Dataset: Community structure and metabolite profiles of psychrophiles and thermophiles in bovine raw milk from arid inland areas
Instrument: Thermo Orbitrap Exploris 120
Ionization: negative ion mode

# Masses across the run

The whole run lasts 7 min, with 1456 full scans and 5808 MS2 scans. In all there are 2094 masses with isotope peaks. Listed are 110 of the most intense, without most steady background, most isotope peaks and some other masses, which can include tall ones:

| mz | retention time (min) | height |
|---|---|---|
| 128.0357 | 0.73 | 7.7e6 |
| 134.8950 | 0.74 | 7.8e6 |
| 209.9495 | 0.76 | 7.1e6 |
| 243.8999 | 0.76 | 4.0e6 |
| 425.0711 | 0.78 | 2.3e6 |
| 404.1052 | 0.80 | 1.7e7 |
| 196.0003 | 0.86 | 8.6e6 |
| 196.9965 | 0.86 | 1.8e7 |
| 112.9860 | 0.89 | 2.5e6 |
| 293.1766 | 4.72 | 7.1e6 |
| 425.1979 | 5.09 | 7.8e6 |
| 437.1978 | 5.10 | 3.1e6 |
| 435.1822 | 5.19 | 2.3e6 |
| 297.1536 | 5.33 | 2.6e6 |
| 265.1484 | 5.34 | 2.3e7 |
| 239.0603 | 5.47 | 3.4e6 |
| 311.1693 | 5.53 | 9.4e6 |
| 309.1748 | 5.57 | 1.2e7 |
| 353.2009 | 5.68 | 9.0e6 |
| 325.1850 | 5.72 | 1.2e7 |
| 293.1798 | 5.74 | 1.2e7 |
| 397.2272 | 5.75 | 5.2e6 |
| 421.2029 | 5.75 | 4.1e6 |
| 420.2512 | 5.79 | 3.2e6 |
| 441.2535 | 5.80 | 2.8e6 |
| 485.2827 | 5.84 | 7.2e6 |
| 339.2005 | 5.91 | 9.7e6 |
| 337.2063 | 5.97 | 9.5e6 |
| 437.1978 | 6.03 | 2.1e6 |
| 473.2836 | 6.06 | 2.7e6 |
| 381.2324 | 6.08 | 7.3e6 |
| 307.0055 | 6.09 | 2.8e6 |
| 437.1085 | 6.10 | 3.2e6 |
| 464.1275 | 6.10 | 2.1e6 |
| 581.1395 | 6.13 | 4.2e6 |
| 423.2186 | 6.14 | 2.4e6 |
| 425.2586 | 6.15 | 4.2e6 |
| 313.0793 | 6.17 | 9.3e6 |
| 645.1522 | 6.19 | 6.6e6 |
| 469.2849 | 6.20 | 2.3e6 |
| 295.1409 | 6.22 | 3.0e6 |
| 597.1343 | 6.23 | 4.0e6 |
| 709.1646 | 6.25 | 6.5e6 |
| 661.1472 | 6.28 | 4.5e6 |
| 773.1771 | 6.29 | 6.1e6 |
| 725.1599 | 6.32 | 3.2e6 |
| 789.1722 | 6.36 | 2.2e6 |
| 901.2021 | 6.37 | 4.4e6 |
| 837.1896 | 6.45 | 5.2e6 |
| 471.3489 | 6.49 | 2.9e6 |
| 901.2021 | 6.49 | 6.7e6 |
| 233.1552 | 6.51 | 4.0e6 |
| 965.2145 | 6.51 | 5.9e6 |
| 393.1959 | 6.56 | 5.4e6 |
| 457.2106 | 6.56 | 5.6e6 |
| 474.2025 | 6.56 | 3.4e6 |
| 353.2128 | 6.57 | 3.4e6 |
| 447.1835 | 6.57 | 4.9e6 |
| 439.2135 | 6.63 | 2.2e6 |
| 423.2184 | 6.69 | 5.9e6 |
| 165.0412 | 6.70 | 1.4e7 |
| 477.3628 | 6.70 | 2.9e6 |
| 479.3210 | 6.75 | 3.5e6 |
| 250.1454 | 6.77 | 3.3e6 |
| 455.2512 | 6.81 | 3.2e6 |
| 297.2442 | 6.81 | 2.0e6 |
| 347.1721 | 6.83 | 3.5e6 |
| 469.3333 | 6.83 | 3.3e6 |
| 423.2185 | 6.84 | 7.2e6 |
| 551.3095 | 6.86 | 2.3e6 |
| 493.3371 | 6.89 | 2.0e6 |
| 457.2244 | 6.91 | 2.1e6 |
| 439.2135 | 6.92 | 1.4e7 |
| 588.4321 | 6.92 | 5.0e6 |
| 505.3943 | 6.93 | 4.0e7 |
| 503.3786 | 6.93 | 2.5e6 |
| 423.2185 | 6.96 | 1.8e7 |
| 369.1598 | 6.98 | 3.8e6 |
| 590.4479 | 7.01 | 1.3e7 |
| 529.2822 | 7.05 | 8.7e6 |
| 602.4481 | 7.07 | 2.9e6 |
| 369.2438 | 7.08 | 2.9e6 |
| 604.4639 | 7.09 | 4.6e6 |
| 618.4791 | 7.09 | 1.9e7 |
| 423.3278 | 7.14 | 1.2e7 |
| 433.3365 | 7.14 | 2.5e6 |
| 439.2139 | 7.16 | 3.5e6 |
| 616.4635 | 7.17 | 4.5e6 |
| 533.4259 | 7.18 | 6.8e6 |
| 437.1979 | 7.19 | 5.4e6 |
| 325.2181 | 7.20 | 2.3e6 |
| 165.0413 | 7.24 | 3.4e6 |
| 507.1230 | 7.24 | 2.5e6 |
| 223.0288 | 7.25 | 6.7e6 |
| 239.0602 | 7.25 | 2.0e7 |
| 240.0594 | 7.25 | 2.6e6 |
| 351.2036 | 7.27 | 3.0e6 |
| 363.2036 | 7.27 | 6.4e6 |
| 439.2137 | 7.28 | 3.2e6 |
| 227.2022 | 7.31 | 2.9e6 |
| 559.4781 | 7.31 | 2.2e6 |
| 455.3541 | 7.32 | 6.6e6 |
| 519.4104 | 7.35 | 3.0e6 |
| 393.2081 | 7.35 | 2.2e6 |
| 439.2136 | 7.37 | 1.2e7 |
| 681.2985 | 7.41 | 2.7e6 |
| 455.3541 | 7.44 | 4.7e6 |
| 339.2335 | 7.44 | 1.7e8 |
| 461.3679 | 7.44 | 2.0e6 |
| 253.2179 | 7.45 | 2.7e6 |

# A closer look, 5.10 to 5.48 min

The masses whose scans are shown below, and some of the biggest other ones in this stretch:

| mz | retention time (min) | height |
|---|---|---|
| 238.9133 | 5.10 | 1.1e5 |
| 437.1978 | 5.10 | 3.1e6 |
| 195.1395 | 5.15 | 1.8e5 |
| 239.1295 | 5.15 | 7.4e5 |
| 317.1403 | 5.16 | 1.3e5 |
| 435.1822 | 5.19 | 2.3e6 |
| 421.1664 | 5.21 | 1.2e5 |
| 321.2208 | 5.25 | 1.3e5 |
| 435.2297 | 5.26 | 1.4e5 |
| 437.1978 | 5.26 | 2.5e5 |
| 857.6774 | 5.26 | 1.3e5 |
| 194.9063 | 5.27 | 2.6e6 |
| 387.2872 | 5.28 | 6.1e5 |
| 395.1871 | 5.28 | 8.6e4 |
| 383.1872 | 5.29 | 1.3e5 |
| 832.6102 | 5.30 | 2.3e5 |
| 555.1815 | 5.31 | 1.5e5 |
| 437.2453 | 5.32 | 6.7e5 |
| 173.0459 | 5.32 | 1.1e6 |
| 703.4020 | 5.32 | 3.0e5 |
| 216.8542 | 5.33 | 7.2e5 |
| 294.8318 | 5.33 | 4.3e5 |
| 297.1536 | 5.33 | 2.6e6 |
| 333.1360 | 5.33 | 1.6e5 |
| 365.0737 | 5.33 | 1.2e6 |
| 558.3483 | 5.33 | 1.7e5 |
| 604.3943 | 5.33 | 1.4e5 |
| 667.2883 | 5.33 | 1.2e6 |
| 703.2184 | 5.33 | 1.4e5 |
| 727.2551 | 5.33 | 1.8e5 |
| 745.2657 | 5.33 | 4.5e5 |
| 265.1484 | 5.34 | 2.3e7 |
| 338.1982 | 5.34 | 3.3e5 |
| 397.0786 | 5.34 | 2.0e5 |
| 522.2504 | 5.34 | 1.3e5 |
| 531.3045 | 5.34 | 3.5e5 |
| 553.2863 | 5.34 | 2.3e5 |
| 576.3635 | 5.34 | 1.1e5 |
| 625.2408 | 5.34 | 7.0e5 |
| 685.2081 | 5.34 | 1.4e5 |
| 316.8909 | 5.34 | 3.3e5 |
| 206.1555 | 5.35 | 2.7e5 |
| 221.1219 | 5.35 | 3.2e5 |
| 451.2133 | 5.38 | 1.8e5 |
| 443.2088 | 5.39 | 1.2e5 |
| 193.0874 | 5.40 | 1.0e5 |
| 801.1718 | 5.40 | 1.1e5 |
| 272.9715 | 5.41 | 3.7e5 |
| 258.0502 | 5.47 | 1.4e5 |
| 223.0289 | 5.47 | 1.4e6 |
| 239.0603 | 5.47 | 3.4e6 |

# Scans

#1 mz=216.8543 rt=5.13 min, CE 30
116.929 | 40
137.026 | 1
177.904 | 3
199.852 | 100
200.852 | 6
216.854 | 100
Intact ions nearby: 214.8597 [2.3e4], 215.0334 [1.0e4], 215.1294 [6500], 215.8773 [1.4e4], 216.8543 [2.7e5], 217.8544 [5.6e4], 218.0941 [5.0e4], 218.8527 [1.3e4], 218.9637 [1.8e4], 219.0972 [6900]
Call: Likely inorganic or metal-containing ion. (p = 0.80)

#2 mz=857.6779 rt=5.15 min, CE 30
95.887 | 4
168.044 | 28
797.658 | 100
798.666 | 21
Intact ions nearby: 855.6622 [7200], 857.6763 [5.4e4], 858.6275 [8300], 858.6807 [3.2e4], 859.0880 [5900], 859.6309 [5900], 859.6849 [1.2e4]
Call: C48H94N2O8P-; most likely C47H93N2O6P as [M+HCOO]-. No structure assigned. (p = 0.87). Class: Sphingolipids.
Peak assignments:
168.044: C4H11NO4P-
797.658: C46H90N2O6P- (C2H4O2 lost)

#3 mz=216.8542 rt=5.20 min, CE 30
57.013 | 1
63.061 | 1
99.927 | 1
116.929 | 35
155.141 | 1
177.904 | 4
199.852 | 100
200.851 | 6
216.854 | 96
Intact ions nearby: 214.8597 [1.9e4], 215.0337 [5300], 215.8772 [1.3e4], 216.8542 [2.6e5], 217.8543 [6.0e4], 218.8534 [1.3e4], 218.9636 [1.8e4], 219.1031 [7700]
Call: Likely inorganic or metal-containing ion. (p = 0.80)

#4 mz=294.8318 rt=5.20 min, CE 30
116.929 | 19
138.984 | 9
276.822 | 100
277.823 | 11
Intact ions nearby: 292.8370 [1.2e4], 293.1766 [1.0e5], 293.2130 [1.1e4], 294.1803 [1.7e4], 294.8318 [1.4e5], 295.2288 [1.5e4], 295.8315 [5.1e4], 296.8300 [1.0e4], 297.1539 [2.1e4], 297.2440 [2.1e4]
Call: Likely inorganic or metal-containing ion. (p = 0.80)

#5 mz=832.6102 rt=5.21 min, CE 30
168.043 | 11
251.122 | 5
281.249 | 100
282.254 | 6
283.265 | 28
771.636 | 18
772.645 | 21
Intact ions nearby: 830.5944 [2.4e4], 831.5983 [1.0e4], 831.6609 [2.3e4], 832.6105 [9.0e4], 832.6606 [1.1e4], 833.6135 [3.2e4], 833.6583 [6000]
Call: Lipid PC 36:1 (C44H86NO8P, [M+HCOO]-); chains and positions are not fixed. (p = 0.97).
Peak assignments:
168.043: C4H11NO4P-
281.249: C18H33O2-
283.265: C18H35O2-

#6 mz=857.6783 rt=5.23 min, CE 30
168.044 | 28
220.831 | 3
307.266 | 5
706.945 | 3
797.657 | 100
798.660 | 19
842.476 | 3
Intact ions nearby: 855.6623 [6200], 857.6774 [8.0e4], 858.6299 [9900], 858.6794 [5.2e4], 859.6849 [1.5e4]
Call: Level 3: SM 42:2;O2 | C47H93N2O6P | [M+HCOO]-.
Peak assignments:
168.044: C4H11NO4P-
307.266: C20H35O2-
797.657: C46H90N2O6P- (C2H4O2 lost)

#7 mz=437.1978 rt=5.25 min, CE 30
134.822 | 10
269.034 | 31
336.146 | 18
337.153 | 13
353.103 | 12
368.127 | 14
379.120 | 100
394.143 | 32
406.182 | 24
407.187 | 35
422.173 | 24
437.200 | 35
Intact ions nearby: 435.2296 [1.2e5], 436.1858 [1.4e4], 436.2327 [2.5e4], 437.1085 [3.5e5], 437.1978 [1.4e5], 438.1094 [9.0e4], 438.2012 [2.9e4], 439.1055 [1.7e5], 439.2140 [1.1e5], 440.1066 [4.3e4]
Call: C26H29O6-; most likely C26H30O6 as [M-H]-. No structure assigned. (p = 0.92).
Peak assignments:
353.103: C20H17O6- (C6H12 lost)
368.127: C21H20O6-•
379.120: C22H19O6- (C4H10 lost)
394.143: C23H22O6-•
407.187: C25H27O5- (CH2O lost)
422.173: C25H26O6-•
437.200: C26H29O6- precursor
Possible structures for C26H30O6 [M-H]- (probability):
1-Hydroxy-3,6,7-Trimethoxy-2,8-Diprenylxanthone, COc1cc2oc3cc(OC)c(OC)c(CC=C(C)C)c3c(=O)c2c(O)c1CC=C(C)C: 19%
CCOc1cc2oc3cc(O)c(CC=C(C)C)c(O)c3c(=O)c2c(CC=C(C)C)c1OC: 9%
Kenganthranol C, COC1c2c(CC=C(C)C)c(C)cc(O)c2C(=O)c2c(O)cc3c(c21)CC(C(C)(C)O)O3: 8%
CCOc1cc2oc3cc(O)c(OC)c(CC=C(C)C)c3c(=O)c2c(O)c1CC=C(C)C: 7%
other: 57%

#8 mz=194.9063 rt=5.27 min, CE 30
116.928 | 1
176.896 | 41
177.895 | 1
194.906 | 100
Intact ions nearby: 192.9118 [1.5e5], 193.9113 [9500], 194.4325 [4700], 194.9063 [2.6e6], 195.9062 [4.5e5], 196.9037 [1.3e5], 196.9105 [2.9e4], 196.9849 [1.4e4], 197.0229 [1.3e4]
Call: Likely inorganic or metal-containing ion. (p = 0.80)

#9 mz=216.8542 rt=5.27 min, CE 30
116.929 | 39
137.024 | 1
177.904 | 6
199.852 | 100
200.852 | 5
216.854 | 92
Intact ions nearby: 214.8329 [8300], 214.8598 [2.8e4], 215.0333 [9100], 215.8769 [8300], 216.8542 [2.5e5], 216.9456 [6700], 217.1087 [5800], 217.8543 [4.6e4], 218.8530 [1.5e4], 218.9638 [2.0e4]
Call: Likely inorganic or metal-containing ion. (p = 0.80)

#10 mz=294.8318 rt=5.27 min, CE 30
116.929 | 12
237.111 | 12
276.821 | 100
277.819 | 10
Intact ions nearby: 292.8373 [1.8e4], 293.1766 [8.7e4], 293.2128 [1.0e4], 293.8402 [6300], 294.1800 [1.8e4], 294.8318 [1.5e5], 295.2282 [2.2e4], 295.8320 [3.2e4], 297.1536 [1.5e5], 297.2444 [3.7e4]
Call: Likely inorganic or metal-containing ion. (p = 0.80)

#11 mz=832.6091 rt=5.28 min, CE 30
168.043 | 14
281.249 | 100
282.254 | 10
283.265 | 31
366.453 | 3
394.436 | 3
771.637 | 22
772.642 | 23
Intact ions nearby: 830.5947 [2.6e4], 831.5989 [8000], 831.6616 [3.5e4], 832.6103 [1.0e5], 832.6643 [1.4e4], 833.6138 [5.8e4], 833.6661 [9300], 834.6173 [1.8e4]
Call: Lipid PC 36:1 (C44H86NO8P, [M+HCOO]-); chains and positions are not fixed. (p = 0.97).
Peak assignments:
168.043: C4H11NO4P-
281.249: C18H33O2-
283.265: C18H35O2-

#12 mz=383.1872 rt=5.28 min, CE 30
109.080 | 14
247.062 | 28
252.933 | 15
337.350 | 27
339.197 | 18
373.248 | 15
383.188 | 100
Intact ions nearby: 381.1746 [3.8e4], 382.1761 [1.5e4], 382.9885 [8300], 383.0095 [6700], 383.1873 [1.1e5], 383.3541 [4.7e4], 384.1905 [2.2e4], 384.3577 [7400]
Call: Best ion formula, uncertain: C23H27O5-.

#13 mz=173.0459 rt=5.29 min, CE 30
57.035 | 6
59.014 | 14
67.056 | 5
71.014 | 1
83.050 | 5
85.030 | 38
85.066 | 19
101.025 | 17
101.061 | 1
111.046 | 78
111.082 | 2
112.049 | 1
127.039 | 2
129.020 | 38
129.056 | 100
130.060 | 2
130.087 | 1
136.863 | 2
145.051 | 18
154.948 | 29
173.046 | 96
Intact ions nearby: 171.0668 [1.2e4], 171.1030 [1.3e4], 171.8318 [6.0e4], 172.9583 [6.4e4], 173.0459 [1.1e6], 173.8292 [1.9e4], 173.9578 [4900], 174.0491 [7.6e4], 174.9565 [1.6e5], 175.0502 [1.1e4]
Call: C7H9O5-; most likely C7H10O5 as [M-H]-. No structure assigned. (p = 0.99).
Peak assignments:
57.035: C3H5O-
59.014: C2H3O2-
67.056: C5H7-
83.050: C5H7O- (C2H2O4 lost)
85.030: C4H5O2- (C3H4O3 lost)
85.066: C5H9O- (C2O4 lost)
101.025: C4H5O3- (C3H4O2 lost)
111.046: C6H7O2- (CH2O3 lost)
129.020: C5H5O4- (C2H4O lost)
129.056: C6H9O3- (CO2 lost)
145.051: C6H9O4- (CO lost)
173.046: C7H9O5- precursor
Possible structures for C7H10O5 [M-H]- (probability):
2-Oxoheptanedioic acid, O=C(O)CCCCC(=O)C(=O)O: 30%
C=C(C(=O)O)C(O)CCC(=O)O (in silico): 5%
2-(2-oxoethyl)pentanedioic acid, O=CCC(CCC(=O)O)C(=O)O: 4%
O=C(O)CCC1OC(=O)CC1O (in silico): 3%
other: 58%

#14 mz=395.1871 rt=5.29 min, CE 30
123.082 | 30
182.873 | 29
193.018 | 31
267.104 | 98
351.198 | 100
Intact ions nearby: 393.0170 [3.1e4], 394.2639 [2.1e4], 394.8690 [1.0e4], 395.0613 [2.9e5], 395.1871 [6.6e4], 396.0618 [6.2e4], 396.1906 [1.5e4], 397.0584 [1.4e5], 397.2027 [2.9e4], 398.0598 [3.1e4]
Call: Best ion formula, uncertain: C24H27O5-. (p = 0.79) The spectrum may be mixed.
Peak assignments:
123.082: C8H11O-
267.104: C17H15O3-
351.198: C23H27O3- (CO2 lost)
Possible structures for C24H28O5 [M-H]- (probability):
CCCc1cc(=O)oc2c3c(c4c(c12)OC(C)(C)C=C4)OC(C(C)C)C(C)C3=O: 10%
other: 90%

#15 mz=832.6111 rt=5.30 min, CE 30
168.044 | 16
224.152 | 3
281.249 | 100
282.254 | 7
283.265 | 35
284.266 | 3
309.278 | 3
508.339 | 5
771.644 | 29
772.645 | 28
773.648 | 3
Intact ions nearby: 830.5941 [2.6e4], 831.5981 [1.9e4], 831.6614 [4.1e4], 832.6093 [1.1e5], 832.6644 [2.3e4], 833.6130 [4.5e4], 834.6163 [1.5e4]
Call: Lipid PC 36:1 (C44H86NO8P, [M+HCOO]-); chains and positions are not fixed. (p = 0.98).
Peak assignments:
168.044: C4H11NO4P-
281.249: C18H33O2-
283.265: C18H35O2-

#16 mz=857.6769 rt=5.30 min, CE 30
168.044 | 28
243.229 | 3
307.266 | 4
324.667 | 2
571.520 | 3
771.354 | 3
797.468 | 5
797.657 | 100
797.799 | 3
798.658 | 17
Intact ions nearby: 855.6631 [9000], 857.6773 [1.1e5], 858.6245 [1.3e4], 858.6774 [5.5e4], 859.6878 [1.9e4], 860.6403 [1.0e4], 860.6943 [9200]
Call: [M+HCOO]- of SM 42:2;O2, C47H93N2O6P (rule-based lipid annotation).
Peak assignments:
168.044: C4H11NO4P-
307.266: C20H35O2-
797.657: C46H90N2O6P- (C2H4O2 lost)

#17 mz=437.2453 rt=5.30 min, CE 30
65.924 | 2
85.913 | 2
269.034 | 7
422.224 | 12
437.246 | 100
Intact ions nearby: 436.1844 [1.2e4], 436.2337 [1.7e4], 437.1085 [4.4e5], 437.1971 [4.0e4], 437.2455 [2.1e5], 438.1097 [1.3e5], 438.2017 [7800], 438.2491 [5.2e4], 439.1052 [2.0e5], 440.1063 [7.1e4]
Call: Best ion formula, uncertain: C26H33N2O4-. (p = 0.52) The spectrum may be mixed.
Peak assignments:
422.224: C25H30N2O4-•
437.246: C26H33N2O4- precursor

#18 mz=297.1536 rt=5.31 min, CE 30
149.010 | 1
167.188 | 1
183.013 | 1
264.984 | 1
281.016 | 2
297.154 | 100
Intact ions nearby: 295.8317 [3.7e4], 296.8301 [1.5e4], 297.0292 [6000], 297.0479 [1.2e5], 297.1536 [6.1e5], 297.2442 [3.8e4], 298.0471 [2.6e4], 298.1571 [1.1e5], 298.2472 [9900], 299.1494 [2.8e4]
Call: Best ion formula, uncertain: C16H25O3S-. A better scan would help confirm this.

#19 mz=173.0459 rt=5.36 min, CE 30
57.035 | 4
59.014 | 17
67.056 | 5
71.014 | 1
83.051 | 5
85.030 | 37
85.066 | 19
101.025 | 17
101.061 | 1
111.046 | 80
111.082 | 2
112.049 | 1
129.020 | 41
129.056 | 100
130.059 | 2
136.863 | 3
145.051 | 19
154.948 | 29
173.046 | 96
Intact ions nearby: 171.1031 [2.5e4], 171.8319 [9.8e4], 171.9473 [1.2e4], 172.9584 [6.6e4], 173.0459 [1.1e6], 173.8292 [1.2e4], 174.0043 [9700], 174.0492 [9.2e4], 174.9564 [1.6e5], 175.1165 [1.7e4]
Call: Ion formula C7H9O5-; adduct and structure open. (p = 1.00).
Peak assignments:
59.014: C2H3O2-
67.056: C5H7-
83.051: C5H7O- (C2H2O4 lost)
85.030: C4H5O2- (C3H4O3 lost)
85.066: C5H9O- (C2O4 lost)
101.025: C4H5O3- (C3H4O2 lost)
111.046: C6H7O2- (CH2O3 lost)
129.020: C5H5O4- (C2H4O lost)
129.056: C6H9O3- (CO2 lost)
145.051: C6H9O4- (CO lost)
173.046: C7H9O5- precursor

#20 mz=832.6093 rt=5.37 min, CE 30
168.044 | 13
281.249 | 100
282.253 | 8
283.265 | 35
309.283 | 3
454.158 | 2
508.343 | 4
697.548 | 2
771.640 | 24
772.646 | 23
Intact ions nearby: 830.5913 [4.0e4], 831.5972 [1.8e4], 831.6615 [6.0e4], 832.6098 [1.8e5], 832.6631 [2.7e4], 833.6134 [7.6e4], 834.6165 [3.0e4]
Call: Lipid PC 36:1 (C44H86NO8P, [M+HCOO]-); chains and positions are not fixed. (p = 0.98).
Peak assignments:
168.044: C4H11NO4P-
281.249: C18H33O2-
283.265: C18H35O2-

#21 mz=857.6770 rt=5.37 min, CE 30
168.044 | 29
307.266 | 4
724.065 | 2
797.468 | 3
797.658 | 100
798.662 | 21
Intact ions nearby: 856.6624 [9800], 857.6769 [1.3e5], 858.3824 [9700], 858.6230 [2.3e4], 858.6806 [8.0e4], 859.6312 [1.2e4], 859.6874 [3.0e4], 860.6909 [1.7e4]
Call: sphingomyelin; SM 42:2;O2; C47H93N2O6P; [M+HCOO]-.
Peak assignments:
168.044: C4H11NO4P-
797.658: C46H90N2O6P- (C2H4O2 lost)

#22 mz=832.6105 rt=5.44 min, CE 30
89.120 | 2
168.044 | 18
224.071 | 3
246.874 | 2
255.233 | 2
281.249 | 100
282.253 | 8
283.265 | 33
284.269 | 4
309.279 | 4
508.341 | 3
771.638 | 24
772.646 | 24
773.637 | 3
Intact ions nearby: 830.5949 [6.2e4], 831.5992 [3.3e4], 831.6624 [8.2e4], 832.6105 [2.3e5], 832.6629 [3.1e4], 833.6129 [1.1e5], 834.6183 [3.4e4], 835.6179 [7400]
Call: Lipid PC 36:1 (C44H86NO8P, [M+HCOO]-); chains and positions are not fixed. (p = 0.98).
Peak assignments:
168.044: C4H11NO4P-
281.249: C18H33O2-
283.265: C18H35O2-

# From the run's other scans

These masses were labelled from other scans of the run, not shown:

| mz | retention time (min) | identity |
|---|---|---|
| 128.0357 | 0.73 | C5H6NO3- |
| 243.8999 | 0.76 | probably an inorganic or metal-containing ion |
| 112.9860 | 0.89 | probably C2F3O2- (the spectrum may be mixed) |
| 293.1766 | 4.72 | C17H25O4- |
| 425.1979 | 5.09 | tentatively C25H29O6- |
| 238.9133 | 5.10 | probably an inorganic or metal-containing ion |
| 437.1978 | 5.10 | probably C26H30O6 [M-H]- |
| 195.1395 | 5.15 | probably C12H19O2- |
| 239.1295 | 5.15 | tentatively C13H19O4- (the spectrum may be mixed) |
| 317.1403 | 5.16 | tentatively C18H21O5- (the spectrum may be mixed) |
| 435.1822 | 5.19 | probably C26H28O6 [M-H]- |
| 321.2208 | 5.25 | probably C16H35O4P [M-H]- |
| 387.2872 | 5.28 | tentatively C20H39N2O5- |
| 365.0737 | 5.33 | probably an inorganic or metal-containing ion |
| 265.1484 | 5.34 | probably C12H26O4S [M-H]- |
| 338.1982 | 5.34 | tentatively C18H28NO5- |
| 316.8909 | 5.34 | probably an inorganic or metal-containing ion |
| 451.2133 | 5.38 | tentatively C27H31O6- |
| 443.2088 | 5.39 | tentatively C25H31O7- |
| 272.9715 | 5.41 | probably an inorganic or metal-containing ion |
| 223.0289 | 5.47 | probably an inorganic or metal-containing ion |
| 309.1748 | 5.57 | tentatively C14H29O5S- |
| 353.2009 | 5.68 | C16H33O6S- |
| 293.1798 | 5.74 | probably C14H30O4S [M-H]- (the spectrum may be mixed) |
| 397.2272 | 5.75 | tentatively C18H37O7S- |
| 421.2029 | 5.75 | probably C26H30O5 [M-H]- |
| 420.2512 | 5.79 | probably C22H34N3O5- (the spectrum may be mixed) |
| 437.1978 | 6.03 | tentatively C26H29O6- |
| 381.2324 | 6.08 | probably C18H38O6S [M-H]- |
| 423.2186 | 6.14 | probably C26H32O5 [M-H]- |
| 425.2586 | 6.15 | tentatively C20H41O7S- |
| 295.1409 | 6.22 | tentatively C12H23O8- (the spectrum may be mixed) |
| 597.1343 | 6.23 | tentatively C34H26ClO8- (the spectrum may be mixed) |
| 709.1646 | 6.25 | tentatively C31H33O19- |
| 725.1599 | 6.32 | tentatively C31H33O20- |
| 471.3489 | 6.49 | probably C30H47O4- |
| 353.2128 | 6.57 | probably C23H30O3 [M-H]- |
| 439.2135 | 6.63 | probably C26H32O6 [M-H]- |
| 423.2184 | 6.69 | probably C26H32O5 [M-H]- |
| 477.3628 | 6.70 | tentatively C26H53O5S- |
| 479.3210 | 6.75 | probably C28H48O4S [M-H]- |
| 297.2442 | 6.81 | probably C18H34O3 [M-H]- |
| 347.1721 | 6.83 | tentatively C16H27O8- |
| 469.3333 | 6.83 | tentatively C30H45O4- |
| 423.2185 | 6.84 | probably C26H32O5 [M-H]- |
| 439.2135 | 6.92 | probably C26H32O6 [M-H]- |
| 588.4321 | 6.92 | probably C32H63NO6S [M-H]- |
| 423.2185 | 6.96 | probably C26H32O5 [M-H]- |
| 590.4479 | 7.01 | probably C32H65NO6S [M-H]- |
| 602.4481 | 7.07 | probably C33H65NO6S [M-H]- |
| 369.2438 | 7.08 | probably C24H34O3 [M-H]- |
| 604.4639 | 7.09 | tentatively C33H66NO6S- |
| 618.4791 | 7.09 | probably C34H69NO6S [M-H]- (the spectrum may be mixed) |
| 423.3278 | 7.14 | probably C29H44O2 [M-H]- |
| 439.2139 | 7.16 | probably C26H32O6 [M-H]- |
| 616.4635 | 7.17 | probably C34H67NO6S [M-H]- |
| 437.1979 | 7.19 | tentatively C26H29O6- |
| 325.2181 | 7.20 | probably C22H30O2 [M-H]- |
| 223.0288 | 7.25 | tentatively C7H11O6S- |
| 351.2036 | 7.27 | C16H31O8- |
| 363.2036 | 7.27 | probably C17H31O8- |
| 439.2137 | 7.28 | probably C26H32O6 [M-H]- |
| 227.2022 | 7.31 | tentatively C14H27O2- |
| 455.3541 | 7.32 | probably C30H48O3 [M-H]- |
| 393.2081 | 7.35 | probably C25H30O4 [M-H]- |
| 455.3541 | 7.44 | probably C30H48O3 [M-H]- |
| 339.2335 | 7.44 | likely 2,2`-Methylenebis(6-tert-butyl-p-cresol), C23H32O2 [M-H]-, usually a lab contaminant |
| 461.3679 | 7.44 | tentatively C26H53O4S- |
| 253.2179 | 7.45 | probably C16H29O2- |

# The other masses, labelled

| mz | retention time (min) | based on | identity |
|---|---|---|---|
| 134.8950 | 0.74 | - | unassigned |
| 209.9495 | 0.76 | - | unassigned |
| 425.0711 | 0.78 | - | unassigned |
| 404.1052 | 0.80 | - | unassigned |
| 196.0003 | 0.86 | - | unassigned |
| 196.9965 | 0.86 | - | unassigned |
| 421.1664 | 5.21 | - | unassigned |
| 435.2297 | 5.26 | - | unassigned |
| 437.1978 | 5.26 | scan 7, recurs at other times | probably C26H30O6 [M-H]- (perhaps background, or a peak's tail) |
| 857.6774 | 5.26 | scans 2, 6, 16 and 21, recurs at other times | SM 42:2;O2, C47H93N2O6P [M+HCOO]- (perhaps background, or a peak's tail) |
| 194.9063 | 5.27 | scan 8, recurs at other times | probably an inorganic or metal-containing ion (perhaps background, or a peak's tail) |
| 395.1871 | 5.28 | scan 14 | tentatively C24H27O5- (the spectrum may be mixed) |
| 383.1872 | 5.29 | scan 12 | tentatively C23H27O5- |
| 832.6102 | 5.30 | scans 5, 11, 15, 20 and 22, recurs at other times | PC 36:1, C44H86NO8P [M+HCOO]- (perhaps background, or a peak's tail) |
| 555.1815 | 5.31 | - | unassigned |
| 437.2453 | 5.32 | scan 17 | tentatively C26H33N2O4- (the spectrum may be mixed) |
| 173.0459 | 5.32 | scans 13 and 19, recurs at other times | probably C7H10O5 [M-H]- (perhaps background, or a peak's tail) |
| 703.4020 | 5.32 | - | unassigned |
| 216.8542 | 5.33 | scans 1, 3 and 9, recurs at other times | probably an inorganic or metal-containing ion (perhaps background, or a peak's tail) |
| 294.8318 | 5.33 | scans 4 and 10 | probably an inorganic or metal-containing ion |
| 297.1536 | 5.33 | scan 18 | tentatively C16H25O3S- |
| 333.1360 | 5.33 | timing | probably [M-H+HCOONa]- of the molecule that gives 265.1484 (C12H26O4S) |
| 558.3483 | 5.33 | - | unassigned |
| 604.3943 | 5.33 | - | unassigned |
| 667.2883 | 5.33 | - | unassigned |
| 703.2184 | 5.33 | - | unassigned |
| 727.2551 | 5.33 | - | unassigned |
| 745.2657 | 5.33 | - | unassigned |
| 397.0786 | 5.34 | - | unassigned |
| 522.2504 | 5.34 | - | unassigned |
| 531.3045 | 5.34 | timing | probably [2M-H]- of the molecule that gives 265.1484 (C12H26O4S) |
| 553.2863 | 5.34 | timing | probably [2M+Na-2H]- of the molecule that gives 265.1484 (C12H26O4S) |
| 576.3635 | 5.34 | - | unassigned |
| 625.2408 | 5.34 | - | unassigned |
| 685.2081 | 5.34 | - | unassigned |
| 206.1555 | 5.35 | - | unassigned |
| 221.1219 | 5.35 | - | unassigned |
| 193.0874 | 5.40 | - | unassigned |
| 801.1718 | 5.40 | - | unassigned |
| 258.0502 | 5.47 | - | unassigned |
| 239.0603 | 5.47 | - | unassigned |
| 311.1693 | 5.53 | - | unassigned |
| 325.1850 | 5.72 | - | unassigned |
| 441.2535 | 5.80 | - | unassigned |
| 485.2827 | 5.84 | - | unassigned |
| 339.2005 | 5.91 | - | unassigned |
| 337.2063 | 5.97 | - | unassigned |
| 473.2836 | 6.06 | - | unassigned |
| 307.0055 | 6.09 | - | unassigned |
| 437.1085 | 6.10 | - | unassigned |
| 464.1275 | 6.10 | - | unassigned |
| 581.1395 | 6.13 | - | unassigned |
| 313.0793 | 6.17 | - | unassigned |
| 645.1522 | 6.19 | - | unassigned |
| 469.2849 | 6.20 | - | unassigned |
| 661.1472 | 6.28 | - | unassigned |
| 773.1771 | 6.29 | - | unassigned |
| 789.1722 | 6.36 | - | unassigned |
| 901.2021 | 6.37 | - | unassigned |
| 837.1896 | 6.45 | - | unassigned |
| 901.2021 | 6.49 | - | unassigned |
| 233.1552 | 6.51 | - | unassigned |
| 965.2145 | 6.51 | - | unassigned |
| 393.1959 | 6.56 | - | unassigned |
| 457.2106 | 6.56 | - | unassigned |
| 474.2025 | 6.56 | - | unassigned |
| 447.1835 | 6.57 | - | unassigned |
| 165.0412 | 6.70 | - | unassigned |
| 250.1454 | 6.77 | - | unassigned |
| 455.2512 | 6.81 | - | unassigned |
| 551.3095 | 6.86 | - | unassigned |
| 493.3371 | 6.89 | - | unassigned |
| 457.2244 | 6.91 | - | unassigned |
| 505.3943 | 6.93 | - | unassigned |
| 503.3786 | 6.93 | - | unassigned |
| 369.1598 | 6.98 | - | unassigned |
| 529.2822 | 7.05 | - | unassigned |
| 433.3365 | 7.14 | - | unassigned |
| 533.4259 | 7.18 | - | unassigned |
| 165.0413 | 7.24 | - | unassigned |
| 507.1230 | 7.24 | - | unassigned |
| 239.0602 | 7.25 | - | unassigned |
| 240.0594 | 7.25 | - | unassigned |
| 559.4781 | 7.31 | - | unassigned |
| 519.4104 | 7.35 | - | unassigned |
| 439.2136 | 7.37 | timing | probably [M+HCOO]- of the molecule that gives 393.2081 (C25H30O4) |
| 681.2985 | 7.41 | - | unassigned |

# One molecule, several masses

- At 5.34 min, 4 masses probably come from one molecule, C12H26O4S: 265.1484 [M-H]-, 333.1360 [M-H+HCOONa]-, 531.3045 [2M-H]- and 553.2863 [2M+Na-2H]-.
- At 7.35 min, 2 masses probably come from one molecule, C25H30O4: 393.2081 [M-H]- and 439.2136 [M+HCOO]-.